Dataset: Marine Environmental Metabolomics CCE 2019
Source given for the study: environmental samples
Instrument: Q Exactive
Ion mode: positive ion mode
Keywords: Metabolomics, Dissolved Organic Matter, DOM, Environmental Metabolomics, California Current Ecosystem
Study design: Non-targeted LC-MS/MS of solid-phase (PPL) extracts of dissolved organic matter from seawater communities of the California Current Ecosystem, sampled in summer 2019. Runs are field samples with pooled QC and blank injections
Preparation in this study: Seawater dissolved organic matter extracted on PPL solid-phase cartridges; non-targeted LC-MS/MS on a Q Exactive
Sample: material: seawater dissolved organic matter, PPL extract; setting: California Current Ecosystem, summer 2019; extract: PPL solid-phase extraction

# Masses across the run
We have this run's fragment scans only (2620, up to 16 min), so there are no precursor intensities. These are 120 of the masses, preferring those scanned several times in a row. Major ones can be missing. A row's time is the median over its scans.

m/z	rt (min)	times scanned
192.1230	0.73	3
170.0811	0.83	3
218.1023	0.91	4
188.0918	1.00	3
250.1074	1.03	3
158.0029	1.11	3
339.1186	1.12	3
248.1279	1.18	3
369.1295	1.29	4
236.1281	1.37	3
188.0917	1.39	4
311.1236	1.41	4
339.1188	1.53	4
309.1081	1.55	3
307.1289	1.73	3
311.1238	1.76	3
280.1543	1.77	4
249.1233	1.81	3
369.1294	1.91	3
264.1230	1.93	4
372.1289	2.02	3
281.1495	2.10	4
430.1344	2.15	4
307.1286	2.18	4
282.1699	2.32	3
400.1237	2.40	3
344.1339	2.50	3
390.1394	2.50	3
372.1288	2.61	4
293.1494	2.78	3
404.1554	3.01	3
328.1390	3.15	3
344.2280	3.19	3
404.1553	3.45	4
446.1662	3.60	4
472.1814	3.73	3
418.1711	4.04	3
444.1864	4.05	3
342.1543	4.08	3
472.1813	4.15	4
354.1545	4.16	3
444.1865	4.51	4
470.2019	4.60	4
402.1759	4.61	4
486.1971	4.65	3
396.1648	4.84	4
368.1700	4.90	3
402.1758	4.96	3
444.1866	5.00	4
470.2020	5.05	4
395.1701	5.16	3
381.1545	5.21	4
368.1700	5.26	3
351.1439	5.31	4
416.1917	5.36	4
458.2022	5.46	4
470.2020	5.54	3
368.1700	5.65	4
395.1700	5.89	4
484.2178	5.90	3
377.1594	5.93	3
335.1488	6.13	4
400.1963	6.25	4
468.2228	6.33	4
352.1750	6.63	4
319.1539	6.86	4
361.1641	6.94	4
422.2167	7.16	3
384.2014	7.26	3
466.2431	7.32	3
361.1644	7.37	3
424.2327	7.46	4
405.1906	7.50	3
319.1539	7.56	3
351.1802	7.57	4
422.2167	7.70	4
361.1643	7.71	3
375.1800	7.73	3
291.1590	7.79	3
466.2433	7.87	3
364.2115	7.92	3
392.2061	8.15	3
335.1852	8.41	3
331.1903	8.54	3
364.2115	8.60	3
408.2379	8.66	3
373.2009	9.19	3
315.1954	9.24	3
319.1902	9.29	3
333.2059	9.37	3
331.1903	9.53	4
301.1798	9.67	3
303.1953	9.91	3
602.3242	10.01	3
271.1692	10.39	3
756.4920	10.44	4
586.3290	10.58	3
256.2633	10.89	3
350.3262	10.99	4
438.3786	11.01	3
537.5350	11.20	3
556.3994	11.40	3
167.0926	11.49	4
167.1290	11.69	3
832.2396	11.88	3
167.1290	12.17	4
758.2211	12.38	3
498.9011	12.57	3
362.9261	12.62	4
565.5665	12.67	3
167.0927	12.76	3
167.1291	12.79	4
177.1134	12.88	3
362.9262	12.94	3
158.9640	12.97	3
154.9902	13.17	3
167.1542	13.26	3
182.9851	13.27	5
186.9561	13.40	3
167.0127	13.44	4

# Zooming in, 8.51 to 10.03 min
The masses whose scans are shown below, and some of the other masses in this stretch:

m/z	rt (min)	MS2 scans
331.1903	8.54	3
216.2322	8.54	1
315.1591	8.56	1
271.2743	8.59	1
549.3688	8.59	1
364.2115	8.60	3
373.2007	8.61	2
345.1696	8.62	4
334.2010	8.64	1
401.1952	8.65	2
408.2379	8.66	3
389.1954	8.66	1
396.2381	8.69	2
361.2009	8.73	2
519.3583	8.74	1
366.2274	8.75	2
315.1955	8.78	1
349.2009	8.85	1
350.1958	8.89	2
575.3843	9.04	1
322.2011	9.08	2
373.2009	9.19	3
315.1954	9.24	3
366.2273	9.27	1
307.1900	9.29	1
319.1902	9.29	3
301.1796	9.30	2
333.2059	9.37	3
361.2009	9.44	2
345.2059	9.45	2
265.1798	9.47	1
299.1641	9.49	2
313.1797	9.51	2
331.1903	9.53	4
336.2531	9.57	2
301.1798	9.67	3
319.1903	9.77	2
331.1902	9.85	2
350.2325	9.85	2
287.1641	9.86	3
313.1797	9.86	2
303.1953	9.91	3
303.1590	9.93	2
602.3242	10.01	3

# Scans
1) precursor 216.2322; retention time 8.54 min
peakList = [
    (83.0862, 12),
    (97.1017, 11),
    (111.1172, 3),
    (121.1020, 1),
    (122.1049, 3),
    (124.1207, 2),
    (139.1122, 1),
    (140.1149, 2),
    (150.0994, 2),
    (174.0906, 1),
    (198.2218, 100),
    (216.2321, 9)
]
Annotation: A weak lead: SPB 13:0;O, C13H29NO, [M+H]+.
Peak formulas, by exact mass:
  83.0862: C6H11+
  97.1017: C7H13+
  198.2218: C13H28N+ loss of H2O
  216.2321: C13H30NO+ (precursor)

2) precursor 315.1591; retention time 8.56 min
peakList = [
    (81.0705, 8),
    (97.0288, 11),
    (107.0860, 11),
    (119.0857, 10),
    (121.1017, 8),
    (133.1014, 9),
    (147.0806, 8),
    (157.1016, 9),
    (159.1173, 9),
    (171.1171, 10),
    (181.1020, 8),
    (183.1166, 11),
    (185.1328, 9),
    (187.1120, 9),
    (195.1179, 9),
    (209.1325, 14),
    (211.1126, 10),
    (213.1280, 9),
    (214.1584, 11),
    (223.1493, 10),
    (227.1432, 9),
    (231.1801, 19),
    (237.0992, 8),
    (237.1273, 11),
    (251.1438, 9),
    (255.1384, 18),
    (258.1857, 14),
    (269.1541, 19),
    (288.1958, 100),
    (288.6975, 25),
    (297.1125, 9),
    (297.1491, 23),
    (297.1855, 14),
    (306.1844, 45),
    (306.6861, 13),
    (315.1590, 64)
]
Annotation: The ion is C19H23O4+.

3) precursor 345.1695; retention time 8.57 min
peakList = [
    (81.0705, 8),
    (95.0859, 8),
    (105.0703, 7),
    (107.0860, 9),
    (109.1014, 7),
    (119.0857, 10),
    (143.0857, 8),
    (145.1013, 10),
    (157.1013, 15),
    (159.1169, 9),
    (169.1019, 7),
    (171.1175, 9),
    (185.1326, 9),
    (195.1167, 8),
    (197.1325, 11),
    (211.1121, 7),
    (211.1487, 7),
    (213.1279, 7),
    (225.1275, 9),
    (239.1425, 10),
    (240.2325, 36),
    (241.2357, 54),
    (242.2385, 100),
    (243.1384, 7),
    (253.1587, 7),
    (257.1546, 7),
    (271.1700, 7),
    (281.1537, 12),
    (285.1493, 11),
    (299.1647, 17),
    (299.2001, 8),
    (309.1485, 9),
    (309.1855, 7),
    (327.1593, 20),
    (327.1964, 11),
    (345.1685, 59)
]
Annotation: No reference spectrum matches. No formula scored well. Mass differences fit H2O to 327.1593, CH2O2 to 299.1647, C2H4O2 to 285.1493, CH2O2 + H2O to 281.1537. By mass alone: 171.1175 C13H15+, 169.1019 C13H13+, 159.1169 C12H15+, 157.1013 C12H13+, 143.0857 C11H11+, 119.0857 C9H11+, 109.1014 C8H13+, 107.0860 C8H11+, 105.0703 C8H9+, 95.0859 C7H11+, 81.0705 C6H9+.

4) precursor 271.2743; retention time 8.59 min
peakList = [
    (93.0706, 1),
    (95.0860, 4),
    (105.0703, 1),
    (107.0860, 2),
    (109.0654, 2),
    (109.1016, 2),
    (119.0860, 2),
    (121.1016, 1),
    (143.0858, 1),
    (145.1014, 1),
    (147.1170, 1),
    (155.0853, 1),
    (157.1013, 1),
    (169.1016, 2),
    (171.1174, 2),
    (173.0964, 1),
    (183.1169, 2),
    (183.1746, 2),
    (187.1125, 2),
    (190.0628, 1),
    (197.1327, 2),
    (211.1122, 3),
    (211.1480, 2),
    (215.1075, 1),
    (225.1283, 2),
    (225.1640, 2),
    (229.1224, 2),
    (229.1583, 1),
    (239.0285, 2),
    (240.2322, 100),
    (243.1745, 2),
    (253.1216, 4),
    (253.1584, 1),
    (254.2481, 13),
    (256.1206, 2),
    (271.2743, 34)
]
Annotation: Tentatively N-[3-(methylamino)propyl]dodecanamide, CCCCCCCCCCCC(=O)NCCCNC or a related isomer (C16H34N2O, [M+H]+).
Peak formulas, by exact mass:
  240.2322: C15H30NO+ loss of CH5N
  254.2481: C16H32NO+ loss of NH3
  271.2743: C16H35N2O+ (precursor)

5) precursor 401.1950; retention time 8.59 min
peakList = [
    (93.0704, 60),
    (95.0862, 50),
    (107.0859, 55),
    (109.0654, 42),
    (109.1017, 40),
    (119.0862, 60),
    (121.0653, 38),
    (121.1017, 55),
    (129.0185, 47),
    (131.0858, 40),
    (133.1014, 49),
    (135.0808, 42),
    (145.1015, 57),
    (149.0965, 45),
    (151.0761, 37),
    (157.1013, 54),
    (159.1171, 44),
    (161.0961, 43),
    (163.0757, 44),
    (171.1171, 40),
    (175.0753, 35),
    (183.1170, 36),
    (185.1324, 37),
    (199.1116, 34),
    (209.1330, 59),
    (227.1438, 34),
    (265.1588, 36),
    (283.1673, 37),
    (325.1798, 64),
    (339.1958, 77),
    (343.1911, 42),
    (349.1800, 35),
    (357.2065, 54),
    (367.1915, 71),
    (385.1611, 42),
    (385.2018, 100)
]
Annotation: Ion C21H30NaO6+, likely [M+Na]+ of C21H30O6; structure open. This ion alone may not settle the call.
Peak formulas, by exact mass:
  93.0704: C7H9+
  95.0862: C7H11+
  107.0859: C8H11+
  109.0654: C7H9O+
  109.1017: C8H13+
  119.0862: C9H11+
  121.0653: C8H9O+
  121.1017: C9H13+
  129.0185: C5H5O4+
  131.0858: C10H11+
  133.1014: C10H13+
  135.0808: C9H11O+
  149.0965: C10H13O+
  151.0761: C9H11O2+
  157.1013: C12H13+
  159.1171: C12H15+
  161.0961: C11H13O+
  163.0757: C10H11O2+
  171.1171: C13H15+
  175.0753: C11H11O2+
  183.1170: C14H15+
  185.1324: C14H17+
  199.1116: C14H15O+
  209.1330: C16H17+
  227.1438: C16H19O+
  265.1588: C19H21O+
  283.1673: C17H24NaO2+
  343.1911: C21H27O4+

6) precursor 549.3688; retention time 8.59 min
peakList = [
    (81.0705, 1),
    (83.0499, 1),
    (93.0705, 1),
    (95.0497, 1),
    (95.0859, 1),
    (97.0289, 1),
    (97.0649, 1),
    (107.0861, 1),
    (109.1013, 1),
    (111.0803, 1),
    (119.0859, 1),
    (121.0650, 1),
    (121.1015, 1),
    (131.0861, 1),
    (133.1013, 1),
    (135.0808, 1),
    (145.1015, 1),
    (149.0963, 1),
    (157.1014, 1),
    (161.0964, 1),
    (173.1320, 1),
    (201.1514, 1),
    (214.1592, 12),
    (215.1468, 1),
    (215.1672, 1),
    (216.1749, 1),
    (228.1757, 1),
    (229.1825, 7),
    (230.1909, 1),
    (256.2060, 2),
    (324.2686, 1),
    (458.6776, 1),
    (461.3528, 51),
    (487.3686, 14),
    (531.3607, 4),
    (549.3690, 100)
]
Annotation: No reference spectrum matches. Formula candidates: C34H49N2O4+, score 0.82. Assuming C34H49N2O4+: assigned ions: 531.3607 C34H47N2O3+, 487.3686 C33H47N2O+, 461.3528 C31H45N2O+, 256.2060 C18H26N+, 214.1592 C15H20N+.

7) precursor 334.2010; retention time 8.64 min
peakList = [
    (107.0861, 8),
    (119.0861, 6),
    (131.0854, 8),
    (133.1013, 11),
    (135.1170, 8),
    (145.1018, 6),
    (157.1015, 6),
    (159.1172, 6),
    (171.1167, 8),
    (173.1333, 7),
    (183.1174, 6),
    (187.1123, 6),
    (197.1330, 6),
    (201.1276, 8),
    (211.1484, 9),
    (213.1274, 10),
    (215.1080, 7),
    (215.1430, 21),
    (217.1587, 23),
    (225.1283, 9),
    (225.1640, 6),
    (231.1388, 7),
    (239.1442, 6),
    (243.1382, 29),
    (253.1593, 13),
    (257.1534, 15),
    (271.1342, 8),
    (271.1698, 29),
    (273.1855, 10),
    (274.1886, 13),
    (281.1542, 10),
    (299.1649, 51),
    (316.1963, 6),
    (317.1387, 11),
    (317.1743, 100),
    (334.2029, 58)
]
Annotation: Ion C19H28NO4+, likely [M+NH4]+ of C19H24O4; structure open.
Peak formulas, by exact mass:
  107.0861: C8H11+
  119.0861: C9H11+
  131.0854: C10H11+
  133.1013: C10H13+
  135.1170: C10H15+
  157.1015: C12H13+
  159.1172: C12H15+
  171.1167: C13H15+
  173.1333: C13H17+
  183.1174: C14H15+
  187.1123: C13H15O+
  197.1330: C15H17+
  201.1276: C14H17O+
  211.1484: C16H19+
  213.1274: C15H17O+
  215.1080: C14H15O2+
  215.1430: C15H19O+
  217.1587: C15H21O+
  225.1283: C16H17O+
  225.1640: C17H21+
  231.1388: C15H19O2+
  239.1442: C17H19O+
  243.1382: C16H19O2+ loss of C3H9NO2
  253.1593: C18H21O+
  257.1534: C17H21O2+ loss of C2H7NO2
  271.1342: C17H19O3+
  271.1698: C18H23O2+ loss of CH5NO2
  273.1855: C18H25O2+ loss of CH3NO2
  281.1542: C19H21O2+ loss of 2 H2O + NH3
  299.1649: C19H23O3+ loss of H2O + NH3
  334.2029: C19H28NO4+ (precursor)

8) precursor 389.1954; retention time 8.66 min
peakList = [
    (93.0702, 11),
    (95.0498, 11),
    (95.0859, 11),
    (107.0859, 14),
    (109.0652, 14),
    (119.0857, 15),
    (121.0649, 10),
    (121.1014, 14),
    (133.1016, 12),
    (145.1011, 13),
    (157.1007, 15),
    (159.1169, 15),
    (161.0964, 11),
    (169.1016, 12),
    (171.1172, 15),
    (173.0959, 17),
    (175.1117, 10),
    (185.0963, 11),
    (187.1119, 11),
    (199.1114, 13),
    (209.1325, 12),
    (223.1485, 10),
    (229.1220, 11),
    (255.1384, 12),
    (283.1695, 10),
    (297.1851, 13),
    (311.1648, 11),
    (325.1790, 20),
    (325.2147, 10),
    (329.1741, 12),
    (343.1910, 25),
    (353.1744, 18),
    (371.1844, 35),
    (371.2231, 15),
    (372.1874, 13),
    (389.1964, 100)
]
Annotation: Ion C22H29O6+, likely [M+H]+ of C22H28O6; structure open.
Ranked candidates for C22H28O6 [M+H]+:
  0.16 Quassin, COC1=CC(C)C2CC3OC(=O)CC4C(C)=C(OC)C(=O)C(C2(C)C1=O)C34C
  0.08 COC1=CC(C)C2CC3OC(=O)C=C4C(C)C5OCOC5C(C43C)C2(C)C1=O
  0.03 CC(C)C1(C)CC2OC23C2(C)CCC4=C(COC4=O)C2CC2OC23C1(O)C=O
  0.73 something else
Peak formulas, by exact mass:
  93.0702: C7H9+
  95.0498: C6H7O+
  95.0859: C7H11+
  107.0859: C8H11+
  109.0652: C7H9O+
  119.0857: C9H11+
  121.0649: C8H9O+
  121.1014: C9H13+
  133.1016: C10H13+
  157.1007: C12H13+
  159.1169: C12H15+
  161.0964: C11H13O+
  169.1016: C13H13+
  171.1172: C13H15+
  173.0959: C12H13O+
  175.1117: C12H15O+
  185.0963: C13H13O+
  187.1119: C13H15O+
  199.1114: C14H15O+
  209.1325: C16H17+
  223.1485: C17H19+
  229.1220: C15H17O2+
  255.1384: C17H19O2+
  283.1695: C19H23O2+
  297.1851: C20H25O2+ loss of C2H4O4
  311.1648: C20H23O3+ loss of C2H6O3
  343.1910: C21H27O4+ loss of CH2O2
  353.1744: C22H25O4+ loss of 2 H2O
  389.1964: C22H29O6+ (precursor)

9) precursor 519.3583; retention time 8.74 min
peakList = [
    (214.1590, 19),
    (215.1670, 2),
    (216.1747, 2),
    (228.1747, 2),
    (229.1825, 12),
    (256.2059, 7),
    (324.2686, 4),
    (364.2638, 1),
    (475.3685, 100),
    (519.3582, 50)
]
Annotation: Ion C33H47N2O3+, likely [M+H]+ of C33H46N2O3; structure open.
Peak formulas, by exact mass:
  214.1590: C15H20N+
  229.1825: C16H23N+•
  256.2059: C18H26N+
  475.3685: C32H47N2O+ loss of CO2
  519.3582: C33H47N2O3+ (precursor)

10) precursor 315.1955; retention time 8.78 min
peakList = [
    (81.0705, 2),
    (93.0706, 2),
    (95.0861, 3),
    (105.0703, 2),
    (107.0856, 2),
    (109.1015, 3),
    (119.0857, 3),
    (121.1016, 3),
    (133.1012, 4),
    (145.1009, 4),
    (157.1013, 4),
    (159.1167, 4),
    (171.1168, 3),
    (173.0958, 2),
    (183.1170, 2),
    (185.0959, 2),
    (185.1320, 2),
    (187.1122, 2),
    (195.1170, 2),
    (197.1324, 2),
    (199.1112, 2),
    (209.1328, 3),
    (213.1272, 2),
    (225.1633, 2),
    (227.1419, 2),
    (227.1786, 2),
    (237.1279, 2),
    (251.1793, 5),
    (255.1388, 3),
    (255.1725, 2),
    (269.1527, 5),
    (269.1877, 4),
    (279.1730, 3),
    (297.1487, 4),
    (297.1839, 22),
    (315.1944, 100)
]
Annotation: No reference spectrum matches. No formula scored well. Mass differences fit CH2O2 + H2O to 251.1793. By mass alone: 171.1168 C13H15+, 159.1167 C12H15+, 157.1013 C12H13+, 133.1012 C10H13+, 121.1016 C9H13+, 119.0857 C9H11+, 109.1015 C8H13+, 107.0856 C8H11+, 105.0703 C8H9+, 95.0861 C7H11+, 93.0706 C7H9+, 81.0705 C6H9+.

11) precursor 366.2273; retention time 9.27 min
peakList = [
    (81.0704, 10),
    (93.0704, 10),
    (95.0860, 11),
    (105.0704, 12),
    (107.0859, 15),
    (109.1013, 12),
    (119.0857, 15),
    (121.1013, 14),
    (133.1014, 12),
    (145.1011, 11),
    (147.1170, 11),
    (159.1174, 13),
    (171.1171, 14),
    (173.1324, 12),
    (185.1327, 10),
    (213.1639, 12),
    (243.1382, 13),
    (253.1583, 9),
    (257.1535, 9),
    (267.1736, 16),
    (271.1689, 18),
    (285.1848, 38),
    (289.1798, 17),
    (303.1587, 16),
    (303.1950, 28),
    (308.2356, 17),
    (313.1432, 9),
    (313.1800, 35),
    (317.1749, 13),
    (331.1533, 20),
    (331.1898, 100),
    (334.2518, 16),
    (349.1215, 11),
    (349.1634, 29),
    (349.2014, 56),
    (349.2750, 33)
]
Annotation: Ion C20H32NO5+, likely [M+NH4]+ of C20H28O5; structure open.
Peak formulas, by exact mass:
  81.0704: C6H9+
  93.0704: C7H9+
  95.0860: C7H11+
  105.0704: C8H9+
  107.0859: C8H11+
  109.1013: C8H13+
  119.0857: C9H11+
  121.1013: C9H13+
  133.1014: C10H13+
  147.1170: C11H15+
  159.1174: C12H15+
  171.1171: C13H15+
  173.1324: C13H17+
  185.1327: C14H17+
  213.1639: C16H21+
  257.1535: C17H21O2+
  271.1689: C18H23O2+
  285.1848: C19H25O2+
  289.1798: C18H25O3+ loss of C2H7NO2
  308.2356: C19H32O3+•
  313.1800: C20H25O3+ loss of 2 H2O + NH3
  317.1749: C19H25O4+
  349.2014: C20H29O5+ loss of NH3

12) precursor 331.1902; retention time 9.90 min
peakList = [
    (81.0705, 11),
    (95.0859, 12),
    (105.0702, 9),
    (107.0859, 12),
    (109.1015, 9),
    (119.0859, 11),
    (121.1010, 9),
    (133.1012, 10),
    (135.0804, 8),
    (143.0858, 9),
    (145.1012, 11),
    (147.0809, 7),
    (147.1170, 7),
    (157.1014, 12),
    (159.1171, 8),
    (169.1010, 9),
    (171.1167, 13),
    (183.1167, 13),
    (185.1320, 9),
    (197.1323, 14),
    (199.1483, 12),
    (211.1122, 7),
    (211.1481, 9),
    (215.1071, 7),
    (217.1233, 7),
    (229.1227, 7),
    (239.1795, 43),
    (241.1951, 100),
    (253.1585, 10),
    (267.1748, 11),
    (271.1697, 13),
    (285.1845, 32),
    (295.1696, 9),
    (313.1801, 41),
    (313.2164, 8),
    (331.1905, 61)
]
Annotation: The ion is C20H27O4+.
Peak formulas, by exact mass:
  81.0705: C6H9+
  95.0859: C7H11+
  105.0702: C8H9+
  107.0859: C8H11+
  109.1015: C8H13+
  119.0859: C9H11+
  121.1010: C9H13+
  133.1012: C10H13+
  135.0804: C9H11O+
  143.0858: C11H11+
  147.0809: C10H11O+
  147.1170: C11H15+
  157.1014: C12H13+
  159.1171: C12H15+
  169.1010: C13H13+
  171.1167: C13H15+
  183.1167: C14H15+
  197.1323: C15H17+
  199.1483: C15H19+
  211.1122: C15H15O+
  211.1481: C16H19+
  215.1071: C14H15O2+
  217.1233: C14H17O2+
  229.1227: C15H17O2+
  239.1795: C18H23+ loss of C2H4O4
  241.1951: C18H25+ loss of C2H2O4
  253.1585: C18H21O+ loss of C2H6O3
  267.1748: C19H23O+ loss of CH2O2 + H2O
  271.1697: C18H23O2+ loss of C2H4O2
  295.1696: C20H23O2+ loss of 2 H2O
  313.1801: C20H25O3+ loss of H2O
  331.1905: C20H27O4+ (precursor)

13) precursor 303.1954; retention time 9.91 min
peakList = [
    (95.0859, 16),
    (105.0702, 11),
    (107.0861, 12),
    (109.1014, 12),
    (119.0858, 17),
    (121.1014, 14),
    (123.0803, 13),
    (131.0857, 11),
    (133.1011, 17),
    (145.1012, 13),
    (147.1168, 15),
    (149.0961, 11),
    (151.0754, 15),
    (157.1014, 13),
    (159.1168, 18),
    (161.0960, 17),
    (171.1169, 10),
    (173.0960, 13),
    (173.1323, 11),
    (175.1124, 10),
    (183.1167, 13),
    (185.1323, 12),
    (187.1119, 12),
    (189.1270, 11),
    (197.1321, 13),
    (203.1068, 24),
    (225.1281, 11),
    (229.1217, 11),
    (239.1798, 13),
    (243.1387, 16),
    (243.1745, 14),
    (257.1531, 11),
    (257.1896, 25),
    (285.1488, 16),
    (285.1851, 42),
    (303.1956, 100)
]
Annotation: The ion is C19H27O3+.
Peak formulas, by exact mass:
  95.0859: C7H11+
  105.0702: C8H9+
  107.0861: C8H11+
  109.1014: C8H13+
  119.0858: C9H11+
  121.1014: C9H13+
  123.0803: C8H11O+
  131.0857: C10H11+
  133.1011: C10H13+
  147.1168: C11H15+
  149.0961: C10H13O+
  151.0754: C9H11O2+
  157.1014: C12H13+
  159.1168: C12H15+
  161.0960: C11H13O+
  171.1169: C13H15+
  173.0960: C12H13O+
  173.1323: C13H17+
  175.1124: C12H15O+
  183.1167: C14H15+
  185.1323: C14H17+
  187.1119: C13H15O+
  189.1270: C13H17O+
  197.1321: C15H17+
  203.1068: C13H15O2+
  225.1281: C16H17O+
  239.1798: C18H23+ loss of CH2O2 + H2O
  243.1387: C16H19O2+ loss of C3H8O
  243.1745: C17H23O+ loss of C2H4O2
  285.1851: C19H25O2+ loss of H2O
  303.1956: C19H27O3+ (precursor)

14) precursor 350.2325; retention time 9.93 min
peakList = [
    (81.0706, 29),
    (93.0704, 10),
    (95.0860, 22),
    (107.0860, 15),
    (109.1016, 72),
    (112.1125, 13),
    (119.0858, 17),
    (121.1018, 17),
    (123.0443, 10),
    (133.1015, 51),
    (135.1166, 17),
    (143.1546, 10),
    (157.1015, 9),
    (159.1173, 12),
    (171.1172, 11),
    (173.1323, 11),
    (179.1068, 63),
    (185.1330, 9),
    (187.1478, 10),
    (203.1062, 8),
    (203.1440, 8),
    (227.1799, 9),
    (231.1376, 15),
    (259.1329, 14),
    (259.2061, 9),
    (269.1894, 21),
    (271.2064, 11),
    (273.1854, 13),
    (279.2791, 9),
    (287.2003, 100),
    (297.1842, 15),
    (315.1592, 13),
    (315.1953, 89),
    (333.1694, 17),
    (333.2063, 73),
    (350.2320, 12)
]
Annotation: The ion is C20H32NO4+.
Peak formulas, by exact mass:
  81.0706: C6H9+
  93.0704: C7H9+
  95.0860: C7H11+
  107.0860: C8H11+
  109.1016: C8H13+
  119.0858: C9H11+
  121.1018: C9H13+
  123.0443: C7H7O2+
  133.1015: C10H13+
  135.1166: C10H15+
  157.1015: C12H13+
  159.1173: C12H15+
  171.1172: C13H15+
  173.1323: C13H17+
  179.1068: C11H15O2+
  185.1330: C14H17+
  187.1478: C14H19+
  203.1440: C14H19O+
  227.1799: C17H23+
  259.2061: C18H27O+ loss of C2H5NO3
  271.2064: C19H27O+ loss of CH5NO3
  273.1854: C18H25O2+ loss of C2H7NO2
  287.2003: C19H27O2+ loss of CH5NO2
  315.1953: C20H27O3+ loss of H2O + NH3
  333.2063: C20H29O4+ loss of NH3
  350.2320: C20H32NO4+ (precursor)

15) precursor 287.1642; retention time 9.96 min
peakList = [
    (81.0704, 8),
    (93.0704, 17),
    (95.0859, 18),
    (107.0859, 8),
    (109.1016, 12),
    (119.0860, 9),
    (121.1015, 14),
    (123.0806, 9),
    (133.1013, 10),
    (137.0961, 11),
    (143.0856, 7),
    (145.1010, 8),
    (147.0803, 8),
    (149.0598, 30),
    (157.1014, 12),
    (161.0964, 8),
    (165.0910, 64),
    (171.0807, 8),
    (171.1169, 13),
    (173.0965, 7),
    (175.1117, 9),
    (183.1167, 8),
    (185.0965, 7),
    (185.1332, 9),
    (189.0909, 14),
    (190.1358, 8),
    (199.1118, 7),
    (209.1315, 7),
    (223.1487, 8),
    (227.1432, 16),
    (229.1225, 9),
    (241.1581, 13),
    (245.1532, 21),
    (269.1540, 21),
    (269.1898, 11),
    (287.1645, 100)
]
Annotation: The ion is C18H23O3+.
Peak formulas, by exact mass:
  81.0704: C6H9+
  93.0704: C7H9+
  95.0859: C7H11+
  107.0859: C8H11+
  109.1016: C8H13+
  119.0860: C9H11+
  121.1015: C9H13+
  123.0806: C8H11O+
  133.1013: C10H13+
  137.0961: C9H13O+
  143.0856: C11H11+
  147.0803: C10H11O+
  149.0598: C9H9O2+
  157.1014: C12H13+
  161.0964: C11H13O+
  165.0910: C10H13O2+
  171.0807: C12H11O+
  171.1169: C13H15+
  173.0965: C12H13O+
  175.1117: C12H15O+
  183.1167: C14H15+
  185.0965: C13H13O+
  185.1332: C14H17+
  189.0909: C12H13O2+ loss of C6H10O
  190.1358: C13H18O+•
  199.1118: C14H15O+ loss of C4H8O2
  223.1487: C17H19+ loss of CH2O2 + H2O
  227.1432: C16H19O+ loss of C2H4O2
  229.1225: C15H17O2+ loss of C3H6O
  269.1540: C18H21O2+ loss of H2O
  287.1645: C18H23O3+ (precursor)

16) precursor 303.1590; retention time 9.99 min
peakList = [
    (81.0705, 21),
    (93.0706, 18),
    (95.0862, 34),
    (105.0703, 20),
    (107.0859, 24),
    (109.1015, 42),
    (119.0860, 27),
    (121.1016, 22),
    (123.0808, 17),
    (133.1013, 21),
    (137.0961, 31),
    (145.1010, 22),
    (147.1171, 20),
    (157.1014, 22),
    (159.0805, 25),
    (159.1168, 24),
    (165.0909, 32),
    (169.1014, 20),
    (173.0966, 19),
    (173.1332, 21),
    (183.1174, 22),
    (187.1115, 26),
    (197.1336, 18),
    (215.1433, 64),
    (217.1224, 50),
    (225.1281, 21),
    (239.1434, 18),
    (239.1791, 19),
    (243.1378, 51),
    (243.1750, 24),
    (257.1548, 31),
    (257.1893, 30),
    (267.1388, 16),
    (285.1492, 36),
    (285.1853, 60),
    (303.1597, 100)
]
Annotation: The ion is C18H23O4+.
Peak formulas, by exact mass:
  81.0705: C6H9+
  93.0706: C7H9+
  95.0862: C7H11+
  105.0703: C8H9+
  107.0859: C8H11+
  109.1015: C8H13+
  119.0860: C9H11+
  121.1016: C9H13+
  123.0808: C8H11O+
  133.1013: C10H13+
  137.0961: C9H13O+
  147.1171: C11H15+
  157.1014: C12H13+
  159.0805: C11H11O+
  159.1168: C12H15+
  165.0909: C10H13O2+
  169.1014: C13H13+
  173.0966: C12H13O+
  173.1332: C13H17+
  183.1174: C14H15+
  187.1115: C13H15O+
  197.1336: C15H17+
  215.1433: C15H19O+ loss of C3H4O3
  217.1224: C14H17O2+ loss of C4H6O2
  225.1281: C16H17O+ loss of C2H6O3
  239.1434: C17H19O+ loss of CH2O2 + H2O
  243.1378: C16H19O2+ loss of C2H4O2
  257.1548: C17H21O2+ loss of CH2O2
  267.1388: C18H19O2+ loss of 2 H2O
  285.1492: C18H21O3+ loss of H2O
  303.1597: C18H23O4+ (precursor)

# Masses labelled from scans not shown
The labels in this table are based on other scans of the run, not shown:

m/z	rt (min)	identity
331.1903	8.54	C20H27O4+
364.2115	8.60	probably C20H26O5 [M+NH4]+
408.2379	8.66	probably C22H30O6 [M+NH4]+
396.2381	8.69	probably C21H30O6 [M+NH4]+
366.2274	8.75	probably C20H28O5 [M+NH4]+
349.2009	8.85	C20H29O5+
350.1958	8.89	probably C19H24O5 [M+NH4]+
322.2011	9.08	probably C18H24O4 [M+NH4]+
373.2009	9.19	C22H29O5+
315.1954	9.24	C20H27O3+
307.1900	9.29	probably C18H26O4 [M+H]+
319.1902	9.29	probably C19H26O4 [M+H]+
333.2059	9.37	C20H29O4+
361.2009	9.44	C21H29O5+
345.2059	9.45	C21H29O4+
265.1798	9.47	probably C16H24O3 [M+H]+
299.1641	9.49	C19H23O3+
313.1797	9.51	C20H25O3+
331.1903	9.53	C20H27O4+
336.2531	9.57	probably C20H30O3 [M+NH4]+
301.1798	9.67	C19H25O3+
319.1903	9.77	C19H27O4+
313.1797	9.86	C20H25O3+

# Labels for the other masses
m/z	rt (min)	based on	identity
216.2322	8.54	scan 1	tentatively SPB 13:0;O, C13H29NO [M+H]+
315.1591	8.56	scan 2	probably C19H23O4+
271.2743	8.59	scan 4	tentatively N-[3-(methylamino)propyl]dodecanamide or an isomer, C16H34N2O [M+H]+, usually a lab contaminant
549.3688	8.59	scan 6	unassigned
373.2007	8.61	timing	probably [M+H-H2O]+ of the molecule that gives 408.2379 (C22H30O6)
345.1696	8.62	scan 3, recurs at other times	unassigned (perhaps background, or a peak's tail)
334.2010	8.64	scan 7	probably C19H24O4 [M+NH4]+
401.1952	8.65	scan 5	probably C21H30O6 [M+Na]+
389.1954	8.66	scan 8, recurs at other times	probably C22H28O6 [M+H]+ (perhaps background, or a peak's tail)
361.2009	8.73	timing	probably [M+H-H2O]+ of the molecule that gives 396.2381 (C21H30O6)
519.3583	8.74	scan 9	probably C33H46N2O3 [M+H]+
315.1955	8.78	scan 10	unassigned
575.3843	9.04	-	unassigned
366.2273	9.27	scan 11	probably C20H28O5 [M+NH4]+
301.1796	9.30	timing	probably [M+H-H2O]+ of the molecule that gives 319.1902 (C19H26O4)
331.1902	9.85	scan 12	C20H27O4+
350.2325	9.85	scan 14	C20H32NO4+
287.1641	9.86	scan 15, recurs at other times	C18H23O3+ (perhaps background, or a peak's tail)
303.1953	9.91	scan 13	C19H27O3+
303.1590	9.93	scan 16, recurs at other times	C18H23O4+ (perhaps background, or a peak's tail)
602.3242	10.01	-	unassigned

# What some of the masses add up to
- At 8.66 min, 2 masses probably come from one molecule, C22H30O6: 408.2379 [M+NH4]+ and 373.2007 [M+H-H2O]+.
- At 8.69 min, 2 masses probably come from one molecule, C21H30O6: 396.2381 [M+NH4]+ and 361.2009 [M+H-H2O]+.
- At 9.29 min, 2 masses probably come from one molecule, C19H26O4: 319.1902 [M+H]+ and 301.1796 [M+H-H2O]+.